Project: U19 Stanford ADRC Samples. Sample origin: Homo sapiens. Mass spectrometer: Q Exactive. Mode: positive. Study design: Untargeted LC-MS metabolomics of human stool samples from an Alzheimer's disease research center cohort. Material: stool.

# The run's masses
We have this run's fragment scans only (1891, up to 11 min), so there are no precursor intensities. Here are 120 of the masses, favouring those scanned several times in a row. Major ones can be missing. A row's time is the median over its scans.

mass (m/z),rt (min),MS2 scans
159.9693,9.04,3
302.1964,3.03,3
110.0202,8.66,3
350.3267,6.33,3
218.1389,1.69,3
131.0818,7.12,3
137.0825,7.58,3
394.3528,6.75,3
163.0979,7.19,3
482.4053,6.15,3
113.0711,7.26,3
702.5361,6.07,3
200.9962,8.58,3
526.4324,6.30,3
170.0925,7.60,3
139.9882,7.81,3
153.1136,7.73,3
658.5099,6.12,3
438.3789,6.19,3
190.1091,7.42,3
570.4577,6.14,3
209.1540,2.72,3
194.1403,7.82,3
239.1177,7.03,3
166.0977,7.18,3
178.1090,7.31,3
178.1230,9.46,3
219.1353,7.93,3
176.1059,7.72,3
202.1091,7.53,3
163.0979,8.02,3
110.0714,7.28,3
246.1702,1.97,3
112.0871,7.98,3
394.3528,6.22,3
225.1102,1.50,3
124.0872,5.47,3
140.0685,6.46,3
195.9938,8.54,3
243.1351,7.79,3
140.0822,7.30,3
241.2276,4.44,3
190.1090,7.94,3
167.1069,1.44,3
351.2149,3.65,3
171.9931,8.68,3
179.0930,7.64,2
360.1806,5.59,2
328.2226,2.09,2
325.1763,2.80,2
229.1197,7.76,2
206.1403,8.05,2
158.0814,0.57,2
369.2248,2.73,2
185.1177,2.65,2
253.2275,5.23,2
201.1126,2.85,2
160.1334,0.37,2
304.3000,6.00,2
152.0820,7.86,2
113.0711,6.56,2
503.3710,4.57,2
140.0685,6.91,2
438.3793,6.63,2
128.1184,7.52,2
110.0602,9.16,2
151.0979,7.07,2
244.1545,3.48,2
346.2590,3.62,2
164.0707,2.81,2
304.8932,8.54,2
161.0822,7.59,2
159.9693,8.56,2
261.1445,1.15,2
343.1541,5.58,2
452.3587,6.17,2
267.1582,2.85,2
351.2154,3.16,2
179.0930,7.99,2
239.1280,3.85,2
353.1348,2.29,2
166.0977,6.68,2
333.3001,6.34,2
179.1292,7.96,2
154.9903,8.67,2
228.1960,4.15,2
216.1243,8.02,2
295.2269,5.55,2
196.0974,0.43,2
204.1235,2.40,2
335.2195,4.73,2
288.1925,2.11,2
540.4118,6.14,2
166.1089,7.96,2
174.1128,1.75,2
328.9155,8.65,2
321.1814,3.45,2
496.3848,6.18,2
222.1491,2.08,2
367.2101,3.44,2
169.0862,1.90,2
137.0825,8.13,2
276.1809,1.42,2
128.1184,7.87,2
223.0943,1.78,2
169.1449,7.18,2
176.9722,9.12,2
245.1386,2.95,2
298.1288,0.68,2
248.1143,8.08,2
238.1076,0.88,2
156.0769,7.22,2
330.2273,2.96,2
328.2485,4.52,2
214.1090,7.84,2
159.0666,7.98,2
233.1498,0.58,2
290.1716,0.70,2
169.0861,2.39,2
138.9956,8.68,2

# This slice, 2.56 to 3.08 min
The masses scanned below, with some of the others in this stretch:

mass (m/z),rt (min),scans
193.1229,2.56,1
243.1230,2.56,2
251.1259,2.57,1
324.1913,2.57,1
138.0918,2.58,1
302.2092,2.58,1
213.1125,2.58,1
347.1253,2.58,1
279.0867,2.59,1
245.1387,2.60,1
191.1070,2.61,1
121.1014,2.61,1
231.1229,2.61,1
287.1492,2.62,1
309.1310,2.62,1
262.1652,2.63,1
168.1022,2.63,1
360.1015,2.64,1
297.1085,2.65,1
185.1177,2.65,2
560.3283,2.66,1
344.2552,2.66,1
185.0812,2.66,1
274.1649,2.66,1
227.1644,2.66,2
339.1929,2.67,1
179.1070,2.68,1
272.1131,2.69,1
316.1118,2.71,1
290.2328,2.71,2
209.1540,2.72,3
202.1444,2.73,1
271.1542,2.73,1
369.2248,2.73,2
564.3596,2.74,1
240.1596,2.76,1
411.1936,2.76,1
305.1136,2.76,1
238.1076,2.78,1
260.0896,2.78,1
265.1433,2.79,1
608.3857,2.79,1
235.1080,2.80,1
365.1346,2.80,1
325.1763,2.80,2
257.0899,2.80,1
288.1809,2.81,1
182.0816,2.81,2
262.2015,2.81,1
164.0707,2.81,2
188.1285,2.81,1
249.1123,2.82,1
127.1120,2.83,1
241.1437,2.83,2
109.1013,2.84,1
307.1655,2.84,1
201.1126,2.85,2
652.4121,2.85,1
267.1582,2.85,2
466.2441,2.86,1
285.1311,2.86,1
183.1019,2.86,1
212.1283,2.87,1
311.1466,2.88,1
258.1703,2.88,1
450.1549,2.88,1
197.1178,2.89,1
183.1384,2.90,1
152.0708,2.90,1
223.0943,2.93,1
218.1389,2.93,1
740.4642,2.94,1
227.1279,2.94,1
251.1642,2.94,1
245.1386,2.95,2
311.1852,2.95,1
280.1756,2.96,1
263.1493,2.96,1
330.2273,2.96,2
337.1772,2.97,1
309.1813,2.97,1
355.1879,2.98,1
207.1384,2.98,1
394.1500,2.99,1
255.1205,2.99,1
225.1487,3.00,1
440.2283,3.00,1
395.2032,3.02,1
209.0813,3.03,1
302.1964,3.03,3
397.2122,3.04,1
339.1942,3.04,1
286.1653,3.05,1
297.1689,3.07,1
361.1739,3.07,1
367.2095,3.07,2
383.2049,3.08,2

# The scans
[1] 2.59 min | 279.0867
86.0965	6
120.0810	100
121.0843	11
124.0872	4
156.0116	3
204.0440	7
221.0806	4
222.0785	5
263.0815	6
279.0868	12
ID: Fragments with one fitting formula: 120.0810 C8H10N+, 86.0965 C5H12N+. Possible markers: 120.0810 (phenylalanine immonium). No formula scored well. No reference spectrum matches.

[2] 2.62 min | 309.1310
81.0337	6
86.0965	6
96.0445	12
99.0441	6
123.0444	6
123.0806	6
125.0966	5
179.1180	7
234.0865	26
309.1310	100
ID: Formula only (level 4): C12H16N6O4, [M+H]+.
Assigned peaks: 81.0337 C5H5O+; 86.0965 C5H12N+; 96.0445 C5H6NO+; 99.0441 C5H7O2+; 123.0444 C7H7O2+ (loss of C5H10N6O2); 123.0806 C8H11O+ (loss of C4H6N6O3); 125.0966 C8H13O+ (loss of C4H4N6O3); 179.1180 C10H15N2O+ (loss of C2H2N4O3); 234.0865 C9H10N6O2+•; 309.1310 C12H17N6O4+ (precursor)

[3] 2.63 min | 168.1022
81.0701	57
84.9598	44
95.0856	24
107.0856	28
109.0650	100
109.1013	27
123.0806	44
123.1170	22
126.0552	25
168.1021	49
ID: C9H14NO2+; most likely C9H13NO2 as [M+H]+. No structure assigned.
Candidates for C9H13NO2 [M+H]+, with the chance of each: Azaspirodecanedione, O=C1CC2(CCCC2)CC(=O)N1: 0.42; not listed: 0.58
Assigned peaks: 81.0701 C6H9+ (loss of C3H5NO2); 95.0856 C7H11+ (loss of C2H3NO2); 107.0856 C8H11+ (loss of CH3NO2); 109.0650 C7H9O+ (loss of C2H5NO); 109.1013 C8H13+ (loss of CHNO2); 123.0806 C8H11O+ (loss of CH3NO); 126.0552 C6H8NO2+ (loss of C3H6); 168.1021 C9H14NO2+ (precursor)

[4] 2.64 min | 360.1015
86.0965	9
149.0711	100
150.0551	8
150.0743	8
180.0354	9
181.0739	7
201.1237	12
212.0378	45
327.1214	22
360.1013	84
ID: Tentative: Omeprazole sulfide 5-carboxylic acid (C17H17N3O4S, [M+H]+), COc1ccc2[nH]c(SCc3ncc(C(=O)O)c(OC)c3C)nc2c1, or a close isomer.
Assigned peaks: 149.0711 C8H9N2O+; 150.0551 C8H8NO2+; 212.0378 C9H10NO3S+ (loss of C8H8N2O); 327.1214 C17H17N3O4+•; 360.1013 C17H18N3O4S+ (precursor)

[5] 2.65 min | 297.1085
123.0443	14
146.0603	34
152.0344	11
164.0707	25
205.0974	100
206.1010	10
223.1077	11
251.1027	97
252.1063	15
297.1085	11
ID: C13H17N2O6+; most likely C13H16N2O6 as [M+H]+. No structure assigned. Class: Carboxylic acids and derivatives.
Assigned peaks: 123.0443 C7H7O2+ (loss of C6H10N2O4); 146.0603 C9H8NO+ (loss of C4H9NO5); 152.0344 C7H6NO3+ (loss of C6H11NO3); 164.0707 C9H10NO2+ (loss of C4H7NO4); 205.0974 C11H13N2O2+ (loss of C2H4O4); 223.1077 C11H15N2O3+ (loss of C2H2O3); 251.1027 C12H15N2O4+ (loss of CH2O2); 297.1085 C13H17N2O6+ (precursor)

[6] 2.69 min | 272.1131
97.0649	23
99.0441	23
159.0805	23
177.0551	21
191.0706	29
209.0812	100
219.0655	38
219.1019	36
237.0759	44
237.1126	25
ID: C12H18NO6+; most likely C12H14O6 as [M+NH4]+. No structure assigned.
Assigned peaks: 97.0649 C6H9O+ (loss of C6H9NO5); 99.0441 C5H7O2+ (loss of C7H11NO4); 159.0805 C11H11O+; 177.0551 C10H9O3+; 191.0706 C11H11O3+; 209.0812 C11H13O4+ (loss of CH5NO2); 219.0655 C12H11O4+ (loss of 2 H2O + NH3); 237.0759 C12H13O5+ (loss of H2O + NH3)

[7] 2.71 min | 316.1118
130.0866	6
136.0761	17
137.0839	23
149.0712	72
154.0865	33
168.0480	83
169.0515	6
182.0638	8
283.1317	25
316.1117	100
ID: Formula C16H17N3O2S, ion [M+H]+. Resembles Omeprazole 4-desmethylthioether (COc1ccc2[nH]c(SCc3[nH]cc(C)c(=O)c3C)nc2c1) but not peak for peak; possibly an isomer.
Assigned peaks: 136.0761 C8H10NO+ (loss of C8H8N2OS); 137.0839 C8H11NO+•; 149.0712 C8H9N2O+ (loss of C8H9NOS); 168.0480 C8H10NOS+ (loss of C8H8N2O); 283.1317 C16H17N3O2+•; 316.1117 C16H18N3O2S+ (precursor)

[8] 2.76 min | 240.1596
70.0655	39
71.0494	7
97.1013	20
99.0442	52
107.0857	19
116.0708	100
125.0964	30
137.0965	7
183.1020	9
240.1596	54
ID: Ion formula C13H22NO3+; adduct and structure open. Class: Carboxylic acids and derivatives.
Assigned peaks: 70.0655 C4H8N+ (loss of C9H14O3); 71.0494 C4H7O+ (loss of C9H15NO2); 97.1013 C7H13+ (loss of C6H9NO3); 99.0442 C5H7O2+ (loss of C8H15NO); 107.0857 C8H11+ (loss of C5H11NO3); 116.0708 C5H10NO2+ (loss of C8H12O); 125.0964 C8H13O+ (loss of C5H9NO2); 137.0965 C9H13O+ (loss of C4H9NO2); 183.1020 C10H15O3+ (loss of C3H7N); 240.1596 C13H22NO3+ (precursor)

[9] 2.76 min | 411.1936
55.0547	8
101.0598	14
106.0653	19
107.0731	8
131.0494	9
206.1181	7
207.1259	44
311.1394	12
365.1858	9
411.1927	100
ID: Fragments with one fitting formula: 106.0653 C7H8N+, 101.0598 C5H9O2+, 55.0547 C4H7+. No formula scored well. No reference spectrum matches.

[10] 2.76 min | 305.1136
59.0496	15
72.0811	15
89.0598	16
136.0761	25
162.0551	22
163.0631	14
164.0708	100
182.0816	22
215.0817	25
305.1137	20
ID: C15H17N2O5+; most likely C15H16N2O5 as [M+H]+. No structure assigned.
Assigned peaks: 59.0496 C3H7O+; 72.0811 C4H10N+; 89.0598 C4H9O2+; 136.0761 C8H10NO+ (loss of C7H7NO4); 162.0551 C9H8NO2+ (loss of C6H9NO3); 163.0631 C9H9NO2+•; 164.0708 C9H10NO2+ (loss of C6H7NO3); 182.0816 C9H12NO3+ (loss of C6H5NO2); 215.0817 C12H11N2O2+ (loss of C3H6O3); 305.1137 C15H17N2O5+ (precursor)

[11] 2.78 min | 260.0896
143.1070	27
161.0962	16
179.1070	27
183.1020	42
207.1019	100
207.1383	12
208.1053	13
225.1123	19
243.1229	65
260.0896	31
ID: C12H15NNaO4+; most likely C12H15NO4 as [M+Na]+. No structure assigned. This ion alone may not settle the call.
Assigned peaks: 161.0962 C11H13O+ (loss of CH2NNaO3); 179.1070 C11H15O2+ (loss of CNNaO2); 183.1020 C10H15O3+ (loss of C2NNaO); 207.1019 C12H15O3+ (loss of NNaO); 260.0896 C12H15NNaO4+ (precursor)

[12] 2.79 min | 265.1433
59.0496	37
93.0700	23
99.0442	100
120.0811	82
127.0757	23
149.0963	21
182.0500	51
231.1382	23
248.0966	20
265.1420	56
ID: Fragments with one fitting formula: 149.0963 C10H13O+, 127.0757 C7H11O2+, 120.0811 C8H10N+, 99.0442 C5H7O2+, 93.0700 C7H9+, 59.0496 C3H7O+. Possible markers: 120.0811 (phenylalanine immonium). No formula scored well. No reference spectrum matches.

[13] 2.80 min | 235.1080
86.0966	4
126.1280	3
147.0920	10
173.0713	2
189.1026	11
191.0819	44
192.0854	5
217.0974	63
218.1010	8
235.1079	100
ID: [M+H]+ of C12H14N2O3; best candidate, uncertain: 4-(2-hydroxyethyl)-6,7-dimethyl-1H-quinoxaline-2,3-dione, Cc1cc2[nH]c(=O)c(=O)n(CCO)c2cc1C.
Candidates for C12H14N2O3 [M+H]+, with the chance of each: 4-(2-hydroxyethyl)-6,7-dimethyl-1H-quinoxaline-2,3-dione, Cc1cc2[nH]c(=O)c(=O)n(CCO)c2cc1C: 0.55; not listed: 0.45
Assigned peaks: 147.0920 C9H11N2+ (loss of C3H4O3); 189.1026 C11H13N2O+ (loss of CH2O2); 191.0819 C10H11N2O2+ (loss of C2H4O); 217.0974 C12H13N2O2+ (loss of H2O); 235.1079 C12H15N2O3+ (precursor)

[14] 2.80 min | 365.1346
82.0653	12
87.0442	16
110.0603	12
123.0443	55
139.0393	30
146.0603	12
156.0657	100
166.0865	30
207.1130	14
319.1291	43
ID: C17H21N2O7+; most likely C17H20N2O7 as [M+H]+. No structure assigned.
Assigned peaks: 82.0653 C5H8N+; 87.0442 C4H7O2+; 110.0603 C6H8NO+; 123.0443 C7H7O2+; 139.0393 C7H7O3+; 146.0603 C9H8NO+; 156.0657 C7H10NO3+; 166.0865 C9H12NO2+ (loss of C8H9NO5); 207.1130 C11H15N2O2+ (loss of C6H6O5); 319.1291 C16H19N2O5+ (loss of CH2O2)

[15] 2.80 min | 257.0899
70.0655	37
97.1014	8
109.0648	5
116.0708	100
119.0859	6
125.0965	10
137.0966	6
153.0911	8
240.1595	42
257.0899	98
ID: Elutes with scan 13, and together they fit one molecule, C12H14N2O3, as [M+H]+ there and [M+Na]+ here. So this ion is probably C12H14N2NaO3+.
Assigned peaks: 70.0655 C4H8N+ (loss of C8H6NNaO3); 109.0648 C7H9O+ (loss of C5H5N2NaO2); 116.0708 C5H10NO2+ (loss of C7H4NNaO); 119.0859 C9H11+ (loss of C3H3N2NaO3); 125.0965 C8H13O+ (loss of C4HN2NaO2); 137.0966 C9H13O+ (loss of C3HN2NaO2); 153.0911 C9H13O2+ (loss of C3HN2NaO); 257.0899 C12H14N2NaO3+ (precursor)

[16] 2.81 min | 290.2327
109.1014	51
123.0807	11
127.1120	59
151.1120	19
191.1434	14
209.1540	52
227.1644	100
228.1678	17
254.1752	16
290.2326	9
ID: C15H32NO4+; most likely C15H28O4 as [M+NH4]+. No structure assigned.
Assigned peaks: 109.1014 C8H13+; 123.0807 C8H11O+; 127.1120 C8H15O+ (loss of C7H17NO3); 151.1120 C10H15O+; 191.1434 C13H19O+; 209.1540 C13H21O2+; 227.1644 C13H23O3+; 290.2326 C15H32NO4+ (precursor)

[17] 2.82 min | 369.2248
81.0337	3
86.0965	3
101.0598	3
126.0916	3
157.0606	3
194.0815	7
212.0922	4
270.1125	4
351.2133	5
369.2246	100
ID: Losses from the precursor: H2O to 351.2133. Formula candidates: C16H29N6O4+, score 0.89. If right, neutral C16H28N6O4, [M+H]+. Under C16H29N6O4+: fragment formulas: 351.2133 C16H27N6O3+, 212.0922 C10H14NO4+, 194.0815 C10H12NO3+, 157.0606 C6H9N2O3+, 126.0916 C7H12NO+, 101.0598 C5H9O2+, 86.0965 C5H12N+, 81.0337 C5H5O+. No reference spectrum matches.

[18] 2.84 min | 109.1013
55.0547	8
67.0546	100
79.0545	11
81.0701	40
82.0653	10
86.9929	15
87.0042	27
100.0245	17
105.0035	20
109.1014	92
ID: C8H13+; most likely C8H14O as [M+H-H2O]+. No structure assigned. A better scan would help confirm this.
Assigned peaks: 55.0547 C4H7+ (loss of C4H6); 67.0546 C5H7+ (loss of C3H6); 79.0545 C6H7+ (loss of C2H6); 81.0701 C6H9+ (loss of C2H4); 109.1014 C8H13+ (precursor)

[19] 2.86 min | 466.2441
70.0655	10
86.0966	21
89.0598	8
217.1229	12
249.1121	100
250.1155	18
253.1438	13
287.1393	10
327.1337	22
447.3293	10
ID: Ion formula probably C24H36NO8+. A better scan would help confirm this.
Assigned peaks: 89.0598 C4H9O2+; 217.1229 C14H17O2+; 249.1121 C14H17O4+; 253.1438 C14H21O4+

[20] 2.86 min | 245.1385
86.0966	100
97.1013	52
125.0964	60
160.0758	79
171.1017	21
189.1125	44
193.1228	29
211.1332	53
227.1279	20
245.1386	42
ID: Losses from the precursor: H2O to 227.1279. Fragments with one fitting formula: 171.1017 C9H15O3+, 125.0964 C8H13O+, 97.1013 C7H13+, 86.0966 C5H12N+. Possible markers: 86.0966 (leucine or isoleucine immonium). No formula scored well. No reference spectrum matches.

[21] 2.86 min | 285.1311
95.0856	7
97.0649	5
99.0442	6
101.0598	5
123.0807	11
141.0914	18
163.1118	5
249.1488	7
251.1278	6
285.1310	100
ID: Ion formula probably C12H22NaO6+. This ion alone may not settle the call.
Assigned peaks: 95.0856 C7H11+ (loss of C5H11NaO6); 97.0649 C6H9O+ (loss of C6H13NaO5); 99.0442 C5H7O2+ (loss of C7H15NaO4); 101.0598 C5H9O2+ (loss of C7H13NaO4); 123.0807 C8H11O+; 141.0914 C8H13O2+ (loss of C4H9NaO4); 163.1118 C11H15O+; 285.1310 C12H22NaO6+ (precursor)

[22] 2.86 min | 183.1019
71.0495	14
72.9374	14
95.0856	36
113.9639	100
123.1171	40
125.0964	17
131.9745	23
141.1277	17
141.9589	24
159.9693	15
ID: C10H15O3+; most likely C10H14O3 as [M+H]+. No structure assigned. Some main peaks are unassigned, so the spectrum may be mixed.

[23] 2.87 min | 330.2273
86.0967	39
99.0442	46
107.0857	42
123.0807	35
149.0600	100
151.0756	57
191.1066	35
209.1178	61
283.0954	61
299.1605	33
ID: Ion formula probably C17H32NO5+.
Assigned peaks: 86.0967 C5H12N+; 99.0442 C5H7O2+; 107.0857 C8H11+; 123.0807 C8H11O+; 149.0600 C9H9O2+; 151.0756 C9H11O2+

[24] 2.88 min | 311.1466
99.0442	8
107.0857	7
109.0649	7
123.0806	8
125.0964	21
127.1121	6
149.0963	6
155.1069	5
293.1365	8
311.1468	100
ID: Losses from the precursor: H2O to 293.1365. Fragments with one fitting formula: 155.1069 C9H15O2+, 149.0963 C10H13O+, 127.1121 C8H15O+, 125.0964 C8H13O+, 123.0806 C8H11O+, 109.0649 C7H9O+, 107.0857 C8H11+, 99.0442 C5H7O2+. No formula scored well. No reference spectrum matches.

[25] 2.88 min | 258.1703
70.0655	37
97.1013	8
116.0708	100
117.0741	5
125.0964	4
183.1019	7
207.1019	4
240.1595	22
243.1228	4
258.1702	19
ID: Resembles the [M+H]+ spectrum of 3-hydroxylauroyl proline (CCCCCCCCCC(O)CC(=O)N1CCCC1C(=O)O, m/z 314.2326); the precursor differs by -C4H8. 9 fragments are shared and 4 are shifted. So [M+H]+ of C13H23NO4. Suggests C4H8 fewer (shorter chain). The formula is firmer than the structure.
Assigned peaks: 70.0655 C4H8N+ (loss of C9H16O4); 97.1013 C7H13+ (loss of C6H11NO4); 116.0708 C5H10NO2+ (loss of C8H14O2); 125.0964 C8H13O+ (loss of C5H11NO3); 240.1595 C13H22NO3+ (loss of H2O); 258.1702 C13H24NO4+ (precursor)

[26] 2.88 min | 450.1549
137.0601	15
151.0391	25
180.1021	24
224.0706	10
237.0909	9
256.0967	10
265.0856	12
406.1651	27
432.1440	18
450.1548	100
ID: C25H24NO7+; most likely C25H23NO7 as [M+H]+. No structure assigned.
Assigned peaks: 137.0601 C8H9O2+; 151.0391 C8H7O3+; 180.1021 C10H14NO2+; 224.0706 C14H10NO2+; 237.0909 C16H13O2+; 256.0967 C15H14NO3+ (loss of C10H10O4); 265.0856 C17H13O3+ (loss of C8H11NO4); 406.1651 C24H24NO5+ (loss of CO2); 432.1440 C25H22NO6+ (loss of H2O); 450.1548 C25H24NO7+ (precursor)

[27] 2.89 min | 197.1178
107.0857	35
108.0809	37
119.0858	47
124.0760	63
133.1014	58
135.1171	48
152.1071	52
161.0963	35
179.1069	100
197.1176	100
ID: Ion formula C11H17O3+; adduct and structure open.
Candidates for C11H16O3 [M+H]+, with the chance of each: Loliolide, CC1(C)CC(O)CC2(C)OC(=O)C=C12: 0.19; not listed: 0.81
Assigned peaks: 107.0857 C8H11+ (loss of C3H6O3); 119.0858 C9H11+ (loss of C2H6O3); 133.1014 C10H13+ (loss of CH2O2 + H2O); 135.1171 C10H15+ (loss of CH2O3); 161.0963 C11H13O+ (loss of 2 H2O); 179.1069 C11H15O2+ (loss of H2O); 197.1176 C11H17O3+ (precursor)

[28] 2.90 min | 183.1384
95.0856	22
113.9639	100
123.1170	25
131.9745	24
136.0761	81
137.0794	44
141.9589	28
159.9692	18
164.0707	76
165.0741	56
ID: C11H19O2+; most likely C11H18O2 as [M+H]+. No structure assigned. Some main peaks are unassigned, so the spectrum may be mixed.

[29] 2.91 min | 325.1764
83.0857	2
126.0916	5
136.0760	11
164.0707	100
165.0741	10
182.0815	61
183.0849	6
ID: Ion formula probably C16H25N2O5+. This ion alone may not settle the call.
Assigned peaks: 126.0916 C7H12NO+ (loss of C9H13NO4); 136.0760 C8H10NO+ (loss of C8H15NO4); 164.0707 C9H10NO2+ (loss of C7H15NO3); 182.0815 C9H12NO3+ (loss of C7H13NO2)

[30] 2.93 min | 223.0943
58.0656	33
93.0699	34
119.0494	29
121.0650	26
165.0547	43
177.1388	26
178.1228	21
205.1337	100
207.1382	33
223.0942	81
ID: Ion formula C10H16NaO4+; adduct and structure open. A better scan would help confirm this.

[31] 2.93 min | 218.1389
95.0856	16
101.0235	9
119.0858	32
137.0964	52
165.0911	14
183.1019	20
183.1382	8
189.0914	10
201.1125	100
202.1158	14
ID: Ion formula C10H20NO4+; adduct and structure open.
Assigned peaks: 95.0856 C7H11+ (loss of C3H9NO4); 101.0235 C4H5O3+ (loss of C6H15NO); 119.0858 C9H11+; 137.0964 C9H13O+; 165.0911 C10H13O2+ (loss of 2 H2O + NH3); 183.1019 C10H15O3+ (loss of H2O + NH3); 201.1125 C10H17O4+ (loss of NH3)

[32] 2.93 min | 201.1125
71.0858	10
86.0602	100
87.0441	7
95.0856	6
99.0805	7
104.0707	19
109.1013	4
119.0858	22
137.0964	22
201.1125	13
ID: C10H17O4+; most likely C10H16O4 as [M+H]+. No structure assigned. Some main peaks are unassigned, so the spectrum may be mixed.

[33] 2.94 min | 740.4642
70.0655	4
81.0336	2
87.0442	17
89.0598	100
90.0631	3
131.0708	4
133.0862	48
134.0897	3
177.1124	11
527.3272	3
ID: [M+NH4]+ of C32H66O17, probably HO-PEG16-OH, OCCOCCOCCOCCOCCOCCOCCOCCOCCOCCOCCOCCOCCOCCOCCOCCO.
Candidates for C32H66O17 [M+NH4]+, with the chance of each: HO-PEG16-OH, OCCOCCOCCOCCOCCOCCOCCOCCOCCOCCOCCOCCOCCOCCOCCOCCO: 0.82; not listed: 0.18
Assigned peaks: 87.0442 C4H7O2+; 89.0598 C4H9O2+ from *CCOCCO; 131.0708 C6H11O3+; 133.0862 C6H13O3+ from *CCOCCOCCO; 177.1124 C8H17O4+ from *CCOCCOCCOCCO

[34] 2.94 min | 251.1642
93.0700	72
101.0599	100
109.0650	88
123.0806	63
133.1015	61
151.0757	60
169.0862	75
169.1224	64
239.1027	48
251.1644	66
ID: Formula candidates: C15H23O3+, score 0.90. Under C15H23O3+: fragment formulas: 169.1224 C10H17O2+, 169.0862 C9H13O3+, 151.0757 C9H11O2+, 133.1015 C10H13+, 123.0806 C8H11O+, 109.0650 C7H9O+, 101.0599 C5H9O2+, 93.0700 C7H9+. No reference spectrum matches. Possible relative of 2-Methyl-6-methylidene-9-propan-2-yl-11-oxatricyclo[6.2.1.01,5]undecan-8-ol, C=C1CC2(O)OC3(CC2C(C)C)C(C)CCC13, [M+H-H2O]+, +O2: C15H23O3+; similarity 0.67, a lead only.

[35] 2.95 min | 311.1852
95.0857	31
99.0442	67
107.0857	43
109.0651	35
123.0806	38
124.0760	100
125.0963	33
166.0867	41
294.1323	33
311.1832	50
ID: Ion formula probably C17H27O5+. The call may need more than this one scan.
Assigned peaks: 95.0857 C7H11+; 99.0442 C5H7O2+; 107.0857 C8H11+; 109.0651 C7H9O+; 123.0806 C8H11O+ (loss of C9H16O4); 125.0963 C8H13O+ (loss of C9H14O4); 311.1832 C17H27O5+ (precursor)

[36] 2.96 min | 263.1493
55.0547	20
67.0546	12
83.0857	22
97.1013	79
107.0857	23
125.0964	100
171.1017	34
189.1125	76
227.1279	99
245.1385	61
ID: C12H22O6, [M+H]+: MG 9:1;O2 or an isomer (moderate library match).
Assigned peaks: 55.0547 C4H7+; 67.0546 C5H7+ (loss of C7H16O6); 83.0857 C6H11+ (loss of C6H12O6); 97.1013 C7H13+ (loss of C5H10O6); 107.0857 C8H11+; 125.0964 C8H13O+ (loss of C4H10O5); 171.1017 C9H15O3+ (loss of C3H8O3); 189.1125 C9H17O4+ (loss of C3H6O2); 227.1279 C12H19O4+ (loss of 2 H2O); 245.1385 C12H21O5+ (loss of H2O)

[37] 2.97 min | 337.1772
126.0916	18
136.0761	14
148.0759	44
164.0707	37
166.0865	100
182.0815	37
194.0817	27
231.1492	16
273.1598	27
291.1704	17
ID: C17H25N2O5+; most likely C17H24N2O5 as [M+H]+. No structure assigned.
Assigned peaks: 126.0916 C7H12NO+; 136.0761 C8H10NO+; 148.0759 C9H10NO+ (loss of C8H15NO4); 164.0707 C9H10NO2+ (loss of C8H15NO3); 166.0865 C9H12NO2+ (loss of C8H13NO3); 182.0815 C9H12NO3+ (loss of C8H13NO2); 194.0817 C10H12NO3+ (loss of C7H13NO2); 231.1492 C14H19N2O+ (loss of C3H6O4); 273.1598 C16H21N2O2+ (loss of CH2O2 + H2O); 291.1704 C16H23N2O3+ (loss of CH2O2)

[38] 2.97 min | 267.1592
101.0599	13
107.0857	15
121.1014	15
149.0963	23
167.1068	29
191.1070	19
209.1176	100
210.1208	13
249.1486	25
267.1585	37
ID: Ion formula C15H23O4+; adduct and structure open.
Assigned peaks: 101.0599 C5H9O2+ (loss of C10H14O2); 107.0857 C8H11+ (loss of C7H12O4); 121.1014 C9H13+ (loss of C6H10O4); 149.0963 C10H13O+ (loss of C5H10O3); 167.1068 C10H15O2+ (loss of C5H8O2); 191.1070 C12H15O2+ (loss of C3H8O2); 209.1176 C12H17O3+ (loss of C3H6O); 249.1486 C15H21O3+ (loss of H2O); 267.1585 C15H23O4+ (precursor)

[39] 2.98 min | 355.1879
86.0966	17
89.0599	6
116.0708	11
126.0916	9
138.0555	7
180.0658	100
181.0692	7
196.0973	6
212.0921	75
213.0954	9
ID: Fragments with one fitting formula: 138.0555 C7H8NO2+, 126.0916 C7H12NO+, 116.0708 C5H10NO2+, 89.0599 C4H9O2+, 86.0966 C5H12N+. Possible markers: 86.0966 (leucine or isoleucine immonium). No formula scored well. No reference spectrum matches.

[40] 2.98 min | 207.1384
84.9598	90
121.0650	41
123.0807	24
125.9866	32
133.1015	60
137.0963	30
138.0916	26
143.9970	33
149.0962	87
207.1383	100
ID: Ion formula C13H19O2+; adduct and structure open.
Assigned peaks: 121.0650 C8H9O+ (loss of C5H10O); 123.0807 C8H11O+ (loss of C5H8O); 133.1015 C10H13+ (loss of C3H6O2); 137.0963 C9H13O+ (loss of C4H6O); 149.0962 C10H13O+ (loss of C3H6O); 207.1383 C13H19O2+ (precursor)

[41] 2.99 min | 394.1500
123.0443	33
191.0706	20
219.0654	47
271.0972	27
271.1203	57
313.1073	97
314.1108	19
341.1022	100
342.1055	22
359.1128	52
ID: Ion formula C19H24NO8+; adduct and structure open.
Assigned peaks: 123.0443 C7H7O2+; 191.0706 C11H11O3+; 219.0654 C12H11O4+ (loss of C7H13NO4); 271.0972 C16H15O4+ (loss of C3H9NO4); 271.1203 C16H17NO3+•; 313.1073 C18H17O5+; 341.1022 C19H17O6+ (loss of 2 H2O + NH3); 359.1128 C19H19O7+ (loss of H2O + NH3)

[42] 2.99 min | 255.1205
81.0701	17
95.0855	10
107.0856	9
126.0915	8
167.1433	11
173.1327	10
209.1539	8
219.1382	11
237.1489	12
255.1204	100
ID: C11H20NaO5+; most likely C11H20O5 as [M+Na]+. No structure assigned.
Assigned peaks: 81.0701 C6H9+ (loss of C5H11NaO5); 95.0855 C7H11+ (loss of C4H9NaO5); 107.0856 C8H11+; 255.1204 C11H20NaO5+ (precursor)

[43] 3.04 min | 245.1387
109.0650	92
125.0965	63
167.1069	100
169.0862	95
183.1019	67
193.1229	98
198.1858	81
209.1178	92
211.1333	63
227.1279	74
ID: Elutes with scan 36, and together they fit one molecule, C12H22O6, as [M+H]+ there and [M+H-H2O]+ here. Going by this scan only: Losses from the precursor: H2O to 227.1279, 2 H2O to 209.1178. Fragments with one fitting formula: 125.0965 C8H13O+, 109.0650 C7H9O+. No formula scored well. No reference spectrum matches.

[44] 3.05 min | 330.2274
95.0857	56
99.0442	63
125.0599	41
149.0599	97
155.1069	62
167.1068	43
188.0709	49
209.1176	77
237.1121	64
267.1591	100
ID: Ion formula probably C17H32NO5+.
Candidates for C17H28O5 [M+NH4]+, with the chance of each: Arteether, CCOC1OC2OC3(C)CCC4C(C)CCC(C1C)C24OO3: 0.10; not listed: 0.90
Assigned peaks: 95.0857 C7H11+; 99.0442 C5H7O2+; 125.0599 C7H9O2+; 149.0599 C9H9O2+; 155.1069 C9H15O2+ (loss of C8H17NO3); 167.1068 C10H15O2+ (loss of C7H17NO3); 267.1591 C15H23O4+

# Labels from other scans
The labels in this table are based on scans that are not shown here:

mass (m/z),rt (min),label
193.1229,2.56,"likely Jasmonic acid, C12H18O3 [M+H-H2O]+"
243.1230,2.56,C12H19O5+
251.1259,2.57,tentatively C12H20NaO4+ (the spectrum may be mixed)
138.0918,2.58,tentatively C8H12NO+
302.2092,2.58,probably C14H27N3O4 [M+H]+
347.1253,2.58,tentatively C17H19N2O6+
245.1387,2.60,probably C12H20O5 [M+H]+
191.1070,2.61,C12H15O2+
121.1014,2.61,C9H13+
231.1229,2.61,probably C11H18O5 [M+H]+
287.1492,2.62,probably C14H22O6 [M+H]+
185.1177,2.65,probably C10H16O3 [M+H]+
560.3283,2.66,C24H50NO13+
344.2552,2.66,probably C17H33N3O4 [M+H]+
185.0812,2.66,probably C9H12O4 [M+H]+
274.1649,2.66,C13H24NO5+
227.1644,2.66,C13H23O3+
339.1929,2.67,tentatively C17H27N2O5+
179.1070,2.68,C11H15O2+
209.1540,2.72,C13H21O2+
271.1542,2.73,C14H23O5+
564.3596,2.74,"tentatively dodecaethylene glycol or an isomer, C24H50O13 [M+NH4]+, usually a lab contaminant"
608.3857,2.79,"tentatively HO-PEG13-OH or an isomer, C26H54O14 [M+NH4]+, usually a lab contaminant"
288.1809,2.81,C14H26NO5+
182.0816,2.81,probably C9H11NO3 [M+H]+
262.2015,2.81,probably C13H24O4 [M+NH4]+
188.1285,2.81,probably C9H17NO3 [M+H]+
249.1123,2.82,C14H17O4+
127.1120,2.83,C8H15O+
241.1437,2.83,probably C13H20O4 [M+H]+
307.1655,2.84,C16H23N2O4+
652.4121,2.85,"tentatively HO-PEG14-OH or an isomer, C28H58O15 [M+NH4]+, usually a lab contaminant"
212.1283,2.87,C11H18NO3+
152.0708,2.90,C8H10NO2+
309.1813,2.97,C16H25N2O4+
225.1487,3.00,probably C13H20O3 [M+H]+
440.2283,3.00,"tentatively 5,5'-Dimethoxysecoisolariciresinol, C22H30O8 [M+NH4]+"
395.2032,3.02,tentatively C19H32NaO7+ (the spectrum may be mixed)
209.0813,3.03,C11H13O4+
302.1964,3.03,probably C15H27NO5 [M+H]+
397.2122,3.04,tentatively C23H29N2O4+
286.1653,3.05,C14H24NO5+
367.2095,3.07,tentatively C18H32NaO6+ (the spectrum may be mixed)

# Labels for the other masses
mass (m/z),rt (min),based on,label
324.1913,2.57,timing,probably [M+Na]+ of the molecule that gives 302.2092 (C14H27N3O4)
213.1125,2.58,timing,probably [M+H-H2O]+ of the molecule that gives 231.1229 (C11H18O5)
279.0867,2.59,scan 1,no label
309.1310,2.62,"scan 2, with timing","probably C12H16N6O4 [M+H]+, though it may just be [M+Na]+ of the molecule that gives 287.1492 (C14H22O6)"
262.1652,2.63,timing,probably [M+NH4]+ of the molecule that gives 245.1387 (C12H20O5)
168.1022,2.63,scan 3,probably C9H13NO2 [M+H]+
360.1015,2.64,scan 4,"tentatively Omeprazole sulfide 5-carboxylic acid or an isomer, C17H17N3O4S [M+H]+"
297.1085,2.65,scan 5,probably C13H16N2O6 [M+H]+
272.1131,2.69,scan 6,probably C12H14O6 [M+NH4]+
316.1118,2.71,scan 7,"tentatively Omeprazole 4-desmethylthioether or an isomer, C16H17N3O2S [M+H]+"
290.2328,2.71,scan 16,probably C15H28O4 [M+NH4]+
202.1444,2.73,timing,probably [M+NH4]+ of the molecule that gives 185.1177 (C10H16O3)
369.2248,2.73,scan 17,no label
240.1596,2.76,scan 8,C13H22NO3+
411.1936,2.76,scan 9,no label
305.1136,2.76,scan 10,probably C15H16N2O5 [M+H]+
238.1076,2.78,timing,probably [M+H]+ of the molecule that gives 260.0896 (C12H15NO4)
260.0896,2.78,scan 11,probably C12H15NO4 [M+Na]+
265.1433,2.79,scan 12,no label
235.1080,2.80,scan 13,"tentatively 4-(2-hydroxyethyl)-6,7-dimethyl-1H-quinoxaline-2,3-dione, C12H14N2O3 [M+H]+"
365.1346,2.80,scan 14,probably C17H20N2O7 [M+H]+
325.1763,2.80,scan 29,tentatively C16H25N2O5+
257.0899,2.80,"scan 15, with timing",probably [M+Na]+ of the molecule that gives 235.1080 (C12H14N2O3)
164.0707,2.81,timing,probably [M+H-H2O]+ of the molecule that gives 182.0816 (C9H11NO3)
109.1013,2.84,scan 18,probably C8H14O [M+H-H2O]+
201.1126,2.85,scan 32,probably C10H16O4 [M+H]+ (the spectrum may be mixed)
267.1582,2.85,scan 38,C15H23O4+
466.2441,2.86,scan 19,tentatively C24H36NO8+
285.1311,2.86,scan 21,tentatively C12H22NaO6+
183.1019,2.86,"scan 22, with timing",probably [M+H-H2O]+ of the molecule that gives 201.1126 (C10H16O4)
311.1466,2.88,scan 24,no label
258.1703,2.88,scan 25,probably C13H23NO4 [M+H]+
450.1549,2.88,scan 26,probably C25H23NO7 [M+H]+
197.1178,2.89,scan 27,C11H17O3+
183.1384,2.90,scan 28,probably C11H18O2 [M+H]+ (the spectrum may be mixed)
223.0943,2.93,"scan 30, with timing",probably [M+Na]+ of the molecule that gives 201.1126 (C10H16O4)
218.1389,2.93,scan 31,C10H20NO4+
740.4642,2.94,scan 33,"likely HO-PEG16-OH, C32H66O17 [M+NH4]+, usually a lab contaminant"
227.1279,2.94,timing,probably [M+H-2H2O]+ of the molecule that gives 263.1493 (tentatively MG 9:1;O2 or an isomer)
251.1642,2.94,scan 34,no label
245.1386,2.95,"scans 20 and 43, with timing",probably [M+H-H2O]+ of the molecule that gives 263.1493 (tentatively MG 9:1;O2 or an isomer)
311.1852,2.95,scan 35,tentatively C17H27O5+
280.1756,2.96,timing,probably [M+NH4]+ of the molecule that gives 263.1493 (tentatively MG 9:1;O2 or an isomer)
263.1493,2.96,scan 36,"tentatively MG 9:1;O2 or an isomer, C12H22O6 [M+H]+"
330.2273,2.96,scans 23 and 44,tentatively C17H32NO5+
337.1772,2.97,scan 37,probably C17H24N2O5 [M+H]+
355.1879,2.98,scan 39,no label
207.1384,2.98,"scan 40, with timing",probably [M+H-H2O]+ of the molecule that gives 225.1487 (C13H20O3)
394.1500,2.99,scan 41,C19H24NO8+
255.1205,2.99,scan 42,probably C11H20O5 [M+Na]+
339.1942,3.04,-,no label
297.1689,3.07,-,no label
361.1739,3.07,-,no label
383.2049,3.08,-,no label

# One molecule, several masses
- At 2.58 min, 2 masses probably come from one molecule, C14H27N3O4: 302.2092 [M+H]+ and 324.1913 [M+Na]+.
- At 2.60 min, 2 masses probably come from one molecule, C12H20O5: 245.1387 [M+H]+ and 262.1652 [M+NH4]+.
- At 2.61 min, 2 masses probably come from one molecule, C11H18O5: 231.1229 [M+H]+ and 213.1125 [M+H-H2O]+.
- At 2.65 min, 2 masses probably come from one molecule, C10H16O3: 185.1177 [M+H]+ and 202.1444 [M+NH4]+.
- At 2.78 min, 2 masses probably come from one molecule, C12H15NO4: 260.0896 [M+Na]+ and 238.1076 [M+H]+.
- At 2.80 min, 2 masses probably come from one molecule, tentatively 4-(2-hydroxyethyl)-6,7-dimethyl-1H-quinoxaline-2,3-dione (C12H14N2O3): 235.1080 [M+H]+ and 257.0899 [M+Na]+.
- At 2.81 min, 2 masses probably come from one molecule, C9H11NO3: 182.0816 [M+H]+ and 164.0707 [M+H-H2O]+.
- At 2.85 min, 3 masses probably come from one molecule, C10H16O4: 201.1126 [M+H]+, 223.0943 [M+Na]+ and 183.1019 [M+H-H2O]+.
- At 2.96 min, 4 masses probably come from one molecule, tentatively MG 9:1;O2 or an isomer (C12H22O6): 263.1493 [M+H]+, 280.1756 [M+NH4]+, 245.1386 [M+H-H2O]+ and 227.1279 [M+H-2H2O]+.
- At 3.00 min, 2 masses probably come from one molecule, C13H20O3: 225.1487 [M+H]+ and 207.1384 [M+H-H2O]+.